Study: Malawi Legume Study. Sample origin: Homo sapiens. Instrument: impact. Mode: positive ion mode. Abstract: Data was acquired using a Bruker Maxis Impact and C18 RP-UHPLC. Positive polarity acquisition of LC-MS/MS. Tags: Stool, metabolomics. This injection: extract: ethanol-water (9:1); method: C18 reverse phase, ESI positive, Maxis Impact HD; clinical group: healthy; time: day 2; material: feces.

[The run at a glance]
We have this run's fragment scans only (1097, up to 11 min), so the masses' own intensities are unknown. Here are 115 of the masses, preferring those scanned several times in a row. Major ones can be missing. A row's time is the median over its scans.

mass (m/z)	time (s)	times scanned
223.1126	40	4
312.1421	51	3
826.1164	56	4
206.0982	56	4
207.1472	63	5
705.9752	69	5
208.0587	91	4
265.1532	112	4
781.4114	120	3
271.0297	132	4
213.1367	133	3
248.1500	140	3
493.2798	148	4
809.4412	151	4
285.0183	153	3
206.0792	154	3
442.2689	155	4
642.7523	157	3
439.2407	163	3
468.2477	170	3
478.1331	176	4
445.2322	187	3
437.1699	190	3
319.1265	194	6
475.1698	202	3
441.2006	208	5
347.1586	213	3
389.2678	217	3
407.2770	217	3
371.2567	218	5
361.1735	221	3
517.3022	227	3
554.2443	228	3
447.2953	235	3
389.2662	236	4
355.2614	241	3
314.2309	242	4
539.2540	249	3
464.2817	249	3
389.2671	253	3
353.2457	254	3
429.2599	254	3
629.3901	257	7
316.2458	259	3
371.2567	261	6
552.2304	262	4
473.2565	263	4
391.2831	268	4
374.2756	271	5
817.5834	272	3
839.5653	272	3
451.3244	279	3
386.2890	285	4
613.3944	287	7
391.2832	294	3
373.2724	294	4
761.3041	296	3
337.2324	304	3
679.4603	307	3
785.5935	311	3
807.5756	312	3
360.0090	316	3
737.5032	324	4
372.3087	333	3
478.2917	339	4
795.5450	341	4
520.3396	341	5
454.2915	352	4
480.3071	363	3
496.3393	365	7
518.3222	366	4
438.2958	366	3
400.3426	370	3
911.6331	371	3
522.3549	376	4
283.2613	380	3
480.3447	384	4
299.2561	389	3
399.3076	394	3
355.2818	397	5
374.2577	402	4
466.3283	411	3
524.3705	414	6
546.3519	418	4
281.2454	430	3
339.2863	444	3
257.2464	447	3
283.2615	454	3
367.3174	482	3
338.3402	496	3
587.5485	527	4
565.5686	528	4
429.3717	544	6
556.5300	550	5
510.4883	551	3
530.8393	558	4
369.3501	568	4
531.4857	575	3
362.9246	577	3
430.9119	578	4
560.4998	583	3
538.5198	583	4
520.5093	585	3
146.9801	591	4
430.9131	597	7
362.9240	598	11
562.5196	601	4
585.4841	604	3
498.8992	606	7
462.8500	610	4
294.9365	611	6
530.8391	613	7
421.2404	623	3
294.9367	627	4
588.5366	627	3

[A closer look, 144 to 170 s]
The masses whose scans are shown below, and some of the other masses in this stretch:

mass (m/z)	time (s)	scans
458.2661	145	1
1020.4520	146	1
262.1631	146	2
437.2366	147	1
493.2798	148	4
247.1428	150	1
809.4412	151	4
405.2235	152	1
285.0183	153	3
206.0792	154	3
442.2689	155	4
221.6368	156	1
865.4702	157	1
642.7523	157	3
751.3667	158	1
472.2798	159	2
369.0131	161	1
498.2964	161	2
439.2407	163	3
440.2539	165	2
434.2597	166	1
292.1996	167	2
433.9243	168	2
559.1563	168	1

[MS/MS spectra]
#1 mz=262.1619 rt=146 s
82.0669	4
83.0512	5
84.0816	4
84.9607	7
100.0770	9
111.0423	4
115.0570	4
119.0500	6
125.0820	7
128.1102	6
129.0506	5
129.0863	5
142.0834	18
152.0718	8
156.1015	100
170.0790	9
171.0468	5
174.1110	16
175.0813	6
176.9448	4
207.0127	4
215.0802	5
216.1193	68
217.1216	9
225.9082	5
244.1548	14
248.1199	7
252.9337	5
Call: Neutral losses: C2H6O to 216.1193.

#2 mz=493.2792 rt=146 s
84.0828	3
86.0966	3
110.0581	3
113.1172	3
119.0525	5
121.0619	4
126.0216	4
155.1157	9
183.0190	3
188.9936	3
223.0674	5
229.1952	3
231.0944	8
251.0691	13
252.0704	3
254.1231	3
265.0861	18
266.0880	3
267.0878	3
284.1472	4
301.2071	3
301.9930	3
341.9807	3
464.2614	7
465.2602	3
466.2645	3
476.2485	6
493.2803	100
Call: Composition C28H37N4O4+; not identified further. This scan alone may not settle the call.

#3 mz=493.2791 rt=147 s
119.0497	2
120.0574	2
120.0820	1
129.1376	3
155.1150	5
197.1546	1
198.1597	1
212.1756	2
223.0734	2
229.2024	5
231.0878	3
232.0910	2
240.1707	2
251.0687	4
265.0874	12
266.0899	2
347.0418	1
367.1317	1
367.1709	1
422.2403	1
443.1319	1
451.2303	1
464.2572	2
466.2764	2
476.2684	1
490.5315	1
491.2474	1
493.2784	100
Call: Tentatively O=C1C2c3cc(ccc3OC2c2ccc(O)cc2)C2CC(O)=NCCCN1CCCCNCCCN2 or a related isomer (C28H36N4O4, [M+H]+). This scan alone may not settle the call.
Chance of each structure for C28H36N4O4 [M+H]+:
O=C1C2c3cc(ccc3OC2c2ccc(O)cc2)C2CC(O)=NCCCN1CCCCNCCCN2 (0.34)
O=C1CC2NCCCNCCCCN(CCCN1)C(=O)C1c3c(cccc32)OC1c1ccc(O)cc1 (0.10)
O=C1CC2NCCCNCCCCN(CCCN1)C(=O)C=Cc1ccc(O)c(c1)Oc1ccc2cc1 (0.05)
other (0.51)
Annotated peaks:
m/z 493.2784 C28H37N4O4+ precursor
m/z 464.2572 C27H34N3O4+ loss of CH3N
m/z 367.1709 C26H23O2+
m/z 265.0874 C17H13O3+
m/z 240.1707 C12H22N3O2+
m/z 231.0878 C11H11N4O2+
m/z 229.2024 C11H25N4O+
m/z 212.1756 C11H22N3O+
m/z 198.1597 C10H20N3O+
m/z 197.1546 C12H21O2+
m/z 129.1376 C7H17N2+
m/z 120.0820 C8H10N+
m/z 119.0497 C8H7O+

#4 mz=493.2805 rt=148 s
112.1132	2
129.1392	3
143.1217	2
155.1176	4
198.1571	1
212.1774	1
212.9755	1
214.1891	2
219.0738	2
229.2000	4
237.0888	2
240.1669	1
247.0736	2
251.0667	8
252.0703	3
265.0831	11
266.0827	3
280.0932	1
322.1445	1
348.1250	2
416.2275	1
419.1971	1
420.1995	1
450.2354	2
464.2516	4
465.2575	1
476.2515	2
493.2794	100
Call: Tentatively O=C1C2c3cc(ccc3OC2c2ccc(O)cc2)C2CC(O)=NCCCN1CCCCNCCCN2 or a related isomer (C28H36N4O4, [M+H]+). This scan alone may not settle the call.
Chance of each structure for C28H36N4O4 [M+H]+:
O=C1C2c3cc(ccc3OC2c2ccc(O)cc2)C2CC(O)=NCCCN1CCCCNCCCN2 (0.34)
O=C1CC2NCCCNCCCCN(CCCN1)C(=O)C1c3c(cccc32)OC1c1ccc(O)cc1 (0.10)
O=C1CC2NCCCNCCCCN(CCCN1)C(=O)C=Cc1ccc(O)c(c1)Oc1ccc2cc1 (0.05)
other (0.51)
Annotated peaks:
m/z 493.2794 C28H37N4O4+ precursor
m/z 476.2515 C28H34N3O4+ loss of NH3
m/z 464.2516 C27H34N3O4+ loss of CH3N
m/z 450.2354 C26H32N3O4+ loss of C2H5N
m/z 419.1971 C25H27N2O4+ loss of C3H10N2
m/z 348.1250 C21H18NO4+
m/z 322.1445 C20H20NO3+
m/z 266.0827 C16H12NO3+
m/z 237.0888 C11H13N2O4+
m/z 155.1176 C8H15N2O+
m/z 129.1392 C7H17N2+
m/z 112.1132 C7H14N+

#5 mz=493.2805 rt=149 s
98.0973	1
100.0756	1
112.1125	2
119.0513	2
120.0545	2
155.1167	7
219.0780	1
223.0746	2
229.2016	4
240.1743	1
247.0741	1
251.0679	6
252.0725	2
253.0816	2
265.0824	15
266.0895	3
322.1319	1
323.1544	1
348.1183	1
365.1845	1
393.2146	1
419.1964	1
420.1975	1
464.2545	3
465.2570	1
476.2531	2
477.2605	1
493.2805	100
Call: Composition C28H37N4O4+; not identified further.

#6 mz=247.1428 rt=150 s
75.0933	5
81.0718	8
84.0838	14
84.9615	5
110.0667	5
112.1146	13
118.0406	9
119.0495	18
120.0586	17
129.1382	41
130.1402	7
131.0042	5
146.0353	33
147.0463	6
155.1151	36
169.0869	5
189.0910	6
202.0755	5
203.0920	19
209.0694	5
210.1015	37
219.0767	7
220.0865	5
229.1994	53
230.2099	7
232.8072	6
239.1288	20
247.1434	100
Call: Ion formula probably C14H19N2O2+. This scan alone may not settle the call. Much of the strong signal is not assigned to this ion.

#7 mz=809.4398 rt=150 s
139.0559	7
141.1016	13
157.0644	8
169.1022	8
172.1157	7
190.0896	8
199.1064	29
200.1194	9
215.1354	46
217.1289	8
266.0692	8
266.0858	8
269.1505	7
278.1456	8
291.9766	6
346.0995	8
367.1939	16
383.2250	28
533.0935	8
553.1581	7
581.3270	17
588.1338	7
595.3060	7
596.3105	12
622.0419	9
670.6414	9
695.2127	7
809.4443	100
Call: By mass alone: 169.1022 C13H13+.

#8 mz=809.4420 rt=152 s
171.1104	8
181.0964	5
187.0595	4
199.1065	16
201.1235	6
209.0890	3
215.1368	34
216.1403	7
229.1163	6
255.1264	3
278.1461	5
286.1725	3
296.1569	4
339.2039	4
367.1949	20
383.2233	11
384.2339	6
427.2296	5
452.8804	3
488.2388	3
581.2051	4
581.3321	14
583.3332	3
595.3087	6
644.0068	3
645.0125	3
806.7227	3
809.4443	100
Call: Ion formula probably C37H61N8O12+.
Annotated peaks:
m/z 809.4443 C37H61N8O12+ precursor
m/z 581.2051 C25H33N4O12+
m/z 296.1569 C9H22N5O6+
m/z 286.1725 C8H24N5O6+
m/z 278.1461 C9H20N5O5+
m/z 201.1235 C9H17N2O3+
m/z 187.0595 C8H11O5+
m/z 181.0964 C9H13N2O2+

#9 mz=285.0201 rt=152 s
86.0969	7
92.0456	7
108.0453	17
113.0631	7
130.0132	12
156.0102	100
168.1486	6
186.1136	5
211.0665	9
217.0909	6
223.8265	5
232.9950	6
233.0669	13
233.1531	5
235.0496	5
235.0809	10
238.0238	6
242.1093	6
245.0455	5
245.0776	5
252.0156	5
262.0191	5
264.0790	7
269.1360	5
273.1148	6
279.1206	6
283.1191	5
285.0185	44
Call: [M+H]+ of C10H9ClN4O2S; best candidate, uncertain: Sulfachloropyridazine, Nc1ccc(S(=O)(=O)Nc2ccc(Cl)nn2)cc1. Likely class: Benzene and substituted derivatives.
Chance of each structure for C10H9ClN4O2S [M+H]+:
Sulfachloropyridazine, Nc1ccc(S(=O)(=O)Nc2ccc(Cl)nn2)cc1 (0.58)
Sulfaclozine, Nc1ccc(S(=O)(=O)Nc2cncc(Cl)n2)cc1 (0.35)
sulfachlorpyrazine, Nc1ccc(S(=O)(=O)Nc2cnc(Cl)cn2)cc1 (0.03)
other (0.04)
Annotated peaks:
m/z 285.0185 C10H10ClN4O2S+ precursor
m/z 108.0453 C6H6NO+

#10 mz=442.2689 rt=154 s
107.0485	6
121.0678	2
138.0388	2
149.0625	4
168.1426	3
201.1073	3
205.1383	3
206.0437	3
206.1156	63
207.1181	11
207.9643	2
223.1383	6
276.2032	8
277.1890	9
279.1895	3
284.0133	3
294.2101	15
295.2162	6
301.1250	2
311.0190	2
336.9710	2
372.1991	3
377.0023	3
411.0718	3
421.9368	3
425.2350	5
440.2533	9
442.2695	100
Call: Ion formula probably C25H36N3O4+. This scan alone may not settle the call.

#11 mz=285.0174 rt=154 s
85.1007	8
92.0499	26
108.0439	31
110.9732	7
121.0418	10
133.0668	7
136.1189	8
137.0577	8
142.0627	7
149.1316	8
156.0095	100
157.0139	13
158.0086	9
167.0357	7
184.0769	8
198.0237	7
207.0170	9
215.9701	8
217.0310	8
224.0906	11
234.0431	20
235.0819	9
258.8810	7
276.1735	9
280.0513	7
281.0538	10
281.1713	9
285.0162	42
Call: Ranked ion formulas (unconfirmed): C10H9N2O6S+ 0.27. By mass alone: 92.0499 C6H6N+.

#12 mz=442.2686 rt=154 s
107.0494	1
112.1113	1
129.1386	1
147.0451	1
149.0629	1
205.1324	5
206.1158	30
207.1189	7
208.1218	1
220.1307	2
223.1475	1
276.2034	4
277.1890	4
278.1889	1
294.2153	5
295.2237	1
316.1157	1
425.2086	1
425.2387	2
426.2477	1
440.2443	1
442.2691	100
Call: Ion formula probably C25H36N3O4+. This scan alone may not settle the call.

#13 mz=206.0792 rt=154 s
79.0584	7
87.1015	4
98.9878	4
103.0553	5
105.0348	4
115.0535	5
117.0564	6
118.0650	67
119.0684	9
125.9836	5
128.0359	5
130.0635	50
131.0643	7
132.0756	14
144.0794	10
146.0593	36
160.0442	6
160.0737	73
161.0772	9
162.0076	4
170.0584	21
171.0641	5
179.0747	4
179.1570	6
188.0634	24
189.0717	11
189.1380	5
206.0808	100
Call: Ion C11H12NO3+, likely [M+H]+ of C11H11NO3; structure open.

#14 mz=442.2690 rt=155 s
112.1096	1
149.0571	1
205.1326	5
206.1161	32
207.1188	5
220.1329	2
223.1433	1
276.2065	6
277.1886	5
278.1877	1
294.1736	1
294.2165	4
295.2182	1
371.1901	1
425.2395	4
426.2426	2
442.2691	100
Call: Ion C25H36N3O4+, likely [M+H]+ of C25H35N3O4; structure open.
Chance of each structure for C25H35N3O4 [M+H]+:
NCCCCN(CCCNC(=O)CCc1ccc(O)cc1)C(=O)CCc1ccc(O)cc1 (in silico) (0.11)
O=C(CCc1ccc(O)cc1)NCCCCNCCCNC(=O)CCc1ccc(O)cc1 (in silico) (0.05)
other (0.84)
Annotated peaks:
m/z 442.2691 C25H36N3O4+ precursor
m/z 294.2165 C16H28N3O2+
m/z 276.2065 C16H26N3O+
m/z 220.1329 C13H18NO2+
m/z 206.1161 C12H16NO2+
m/z 205.1326 C12H17N2O+

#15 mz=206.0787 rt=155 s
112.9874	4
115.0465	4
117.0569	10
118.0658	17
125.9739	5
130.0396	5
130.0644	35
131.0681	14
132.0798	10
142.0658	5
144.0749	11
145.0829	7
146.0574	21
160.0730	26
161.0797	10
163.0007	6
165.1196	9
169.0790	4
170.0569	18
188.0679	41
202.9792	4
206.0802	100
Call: Ion formula probably C9H13NNaO3+. This scan alone may not settle the call.
Annotated peaks:
m/z 206.0802 C9H13NNaO3+ precursor
m/z 188.0679 C9H11NNaO2+ loss of H2O
m/z 160.0730 C8H11NNaO+ loss of CH2O2
m/z 146.0574 C7H9NNaO+ loss of C2H4O2
m/z 132.0798 C9H10N+
m/z 130.0644 C9H8N+
m/z 118.0658 C8H8N+

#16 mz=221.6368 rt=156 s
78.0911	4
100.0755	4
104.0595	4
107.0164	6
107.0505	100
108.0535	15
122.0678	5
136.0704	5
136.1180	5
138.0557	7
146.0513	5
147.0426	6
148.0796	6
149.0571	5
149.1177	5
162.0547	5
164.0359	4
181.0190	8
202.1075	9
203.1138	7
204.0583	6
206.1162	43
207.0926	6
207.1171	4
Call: No confident match or formula.

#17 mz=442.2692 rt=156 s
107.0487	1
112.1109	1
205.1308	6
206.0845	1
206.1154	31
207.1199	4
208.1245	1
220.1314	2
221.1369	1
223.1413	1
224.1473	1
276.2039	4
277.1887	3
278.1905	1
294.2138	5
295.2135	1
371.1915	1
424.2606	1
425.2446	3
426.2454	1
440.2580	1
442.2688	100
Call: Ion C25H36N3O4+, likely [M+H]+ of C25H35N3O4; structure open.

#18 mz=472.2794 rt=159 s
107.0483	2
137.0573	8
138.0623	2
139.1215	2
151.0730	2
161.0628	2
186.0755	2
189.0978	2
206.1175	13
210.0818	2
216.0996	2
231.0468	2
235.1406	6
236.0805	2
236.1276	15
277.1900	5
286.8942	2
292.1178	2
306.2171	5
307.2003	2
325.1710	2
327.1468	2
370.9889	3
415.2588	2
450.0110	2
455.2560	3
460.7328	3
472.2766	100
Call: Ion formula probably C26H38N3O5+. This scan alone may not settle the call.
Annotated peaks:
m/z 472.2766 C26H38N3O5+ precursor
m/z 455.2560 C26H35N2O5+ loss of NH3
m/z 415.2588 C24H35N2O4+ loss of C2H3NO
m/z 325.1710 C23H21N2+
m/z 307.2003 C17H27N2O3+
m/z 306.2171 C17H28N3O2+
m/z 292.1178 C15H18NO5+
m/z 277.1900 C16H25N2O2+
m/z 236.1276 C13H18NO3+
m/z 236.0805 C14H10N3O+
m/z 206.1175 C12H16NO2+
m/z 186.0755 C8H12NO4+
m/z 107.0483 C7H7O+

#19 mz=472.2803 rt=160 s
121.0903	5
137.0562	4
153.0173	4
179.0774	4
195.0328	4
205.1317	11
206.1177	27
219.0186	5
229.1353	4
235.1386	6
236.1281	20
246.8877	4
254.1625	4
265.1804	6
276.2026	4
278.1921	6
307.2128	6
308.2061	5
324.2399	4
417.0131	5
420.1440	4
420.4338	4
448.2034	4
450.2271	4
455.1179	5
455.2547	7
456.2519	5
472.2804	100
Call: Ion formula probably C26H38N3O5+. This scan alone may not settle the call.
Annotated peaks:
m/z 472.2804 C26H38N3O5+ precursor
m/z 456.2519 C25H34N3O5+ loss of CH4
m/z 455.2547 C26H35N2O5+ loss of NH3
m/z 278.1921 C20H24N+
m/z 265.1804 C16H25O3+
m/z 236.1281 C13H18NO3+
m/z 229.1353 C14H17N2O+
m/z 206.1177 C12H16NO2+
m/z 137.0562 C3H9N2O4+

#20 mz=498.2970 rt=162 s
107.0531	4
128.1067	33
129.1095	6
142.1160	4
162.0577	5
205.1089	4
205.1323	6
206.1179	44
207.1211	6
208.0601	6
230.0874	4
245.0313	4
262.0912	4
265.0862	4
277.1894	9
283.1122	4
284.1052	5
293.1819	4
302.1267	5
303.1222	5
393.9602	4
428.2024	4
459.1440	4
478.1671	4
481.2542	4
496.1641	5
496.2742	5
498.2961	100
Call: Unknown.

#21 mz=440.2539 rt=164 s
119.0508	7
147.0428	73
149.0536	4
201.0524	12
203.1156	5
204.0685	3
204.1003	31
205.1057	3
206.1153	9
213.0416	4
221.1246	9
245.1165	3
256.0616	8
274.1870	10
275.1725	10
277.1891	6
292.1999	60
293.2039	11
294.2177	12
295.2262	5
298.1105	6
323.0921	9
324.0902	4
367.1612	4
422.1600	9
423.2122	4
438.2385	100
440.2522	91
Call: Ion C25H34N3O4+, likely [M+H]+ of C25H33N3O4; structure open.
Annotated peaks:
m/z 440.2522 C25H34N3O4+ precursor
m/z 294.2177 C16H28N3O2+
m/z 292.1999 C16H26N3O2+
m/z 277.1891 C16H25N2O2+
m/z 256.0616 C14H10NO4+
m/z 206.1153 C7H16N3O4+

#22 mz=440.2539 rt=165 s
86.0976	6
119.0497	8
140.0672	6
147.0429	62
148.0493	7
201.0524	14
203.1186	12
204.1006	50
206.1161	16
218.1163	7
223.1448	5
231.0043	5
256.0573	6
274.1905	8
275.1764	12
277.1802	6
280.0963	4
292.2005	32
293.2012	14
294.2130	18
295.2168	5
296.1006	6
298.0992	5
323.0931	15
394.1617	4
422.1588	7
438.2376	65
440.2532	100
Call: Ion C25H34N3O4+, likely [M+H]+ of C25H33N3O4; structure open.
Annotated peaks:
m/z 440.2532 C25H34N3O4+ precursor
m/z 292.2005 C16H26N3O2+
m/z 280.0963 C17H14NO3+
m/z 277.1802 C17H25O3+
m/z 275.1764 C16H23N2O2+
m/z 274.1905 C16H24N3O+
m/z 223.1448 C12H19N2O2+
m/z 218.1163 C13H16NO2+
m/z 206.1161 C12H16NO2+
m/z 204.1006 C12H14NO2+
m/z 203.1186 C12H15N2O+
m/z 148.0493 C7H6N3O+
m/z 119.0497 C8H7O+
m/z 86.0976 C5H12N+

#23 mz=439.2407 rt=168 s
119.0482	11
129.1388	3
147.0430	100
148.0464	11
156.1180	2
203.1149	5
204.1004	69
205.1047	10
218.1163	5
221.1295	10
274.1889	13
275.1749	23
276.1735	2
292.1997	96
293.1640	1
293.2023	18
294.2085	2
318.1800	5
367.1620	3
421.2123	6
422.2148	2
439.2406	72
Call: Tentatively Dicoumaroyl Spermidine, O=C(C=Cc1ccc(O)cc1)NCCCCNCCCNC(=O)C=Cc1ccc(O)cc1 or a related isomer (C25H31N3O4, [M+H]+). What was isolated is the M+1 isotope of that ion.

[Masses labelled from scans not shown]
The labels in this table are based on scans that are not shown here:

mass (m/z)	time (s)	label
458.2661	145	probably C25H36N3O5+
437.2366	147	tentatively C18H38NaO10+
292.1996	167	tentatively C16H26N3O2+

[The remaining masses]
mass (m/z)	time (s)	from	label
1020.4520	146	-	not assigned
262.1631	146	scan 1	not assigned
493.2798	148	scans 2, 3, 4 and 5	tentatively O=C1C2c3cc(ccc3OC2c2ccc(O)cc2)C2CC(O)=NCCCN1CCCCNCCCN2 or an isomer, C28H36N4O4 [M+H]+
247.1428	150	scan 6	tentatively C14H19N2O2+ (the spectrum may be mixed)
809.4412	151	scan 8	tentatively C37H61N8O12+
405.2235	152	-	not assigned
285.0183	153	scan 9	tentatively Sulfachloropyridazine, C10H9ClN4O2S [M+H]+, often an added standard
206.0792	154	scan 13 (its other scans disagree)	probably C11H11NO3 [M+H]+
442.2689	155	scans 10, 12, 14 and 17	probably C25H35N3O4 [M+H]+
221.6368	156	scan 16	not assigned
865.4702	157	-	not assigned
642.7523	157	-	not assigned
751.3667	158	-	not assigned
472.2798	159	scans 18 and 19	tentatively C26H38N3O5+
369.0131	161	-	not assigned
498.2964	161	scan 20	not assigned
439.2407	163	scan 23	perhaps an isotope peak of C25H32N3O4+
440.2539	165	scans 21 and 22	probably C25H33N3O4 [M+H]+
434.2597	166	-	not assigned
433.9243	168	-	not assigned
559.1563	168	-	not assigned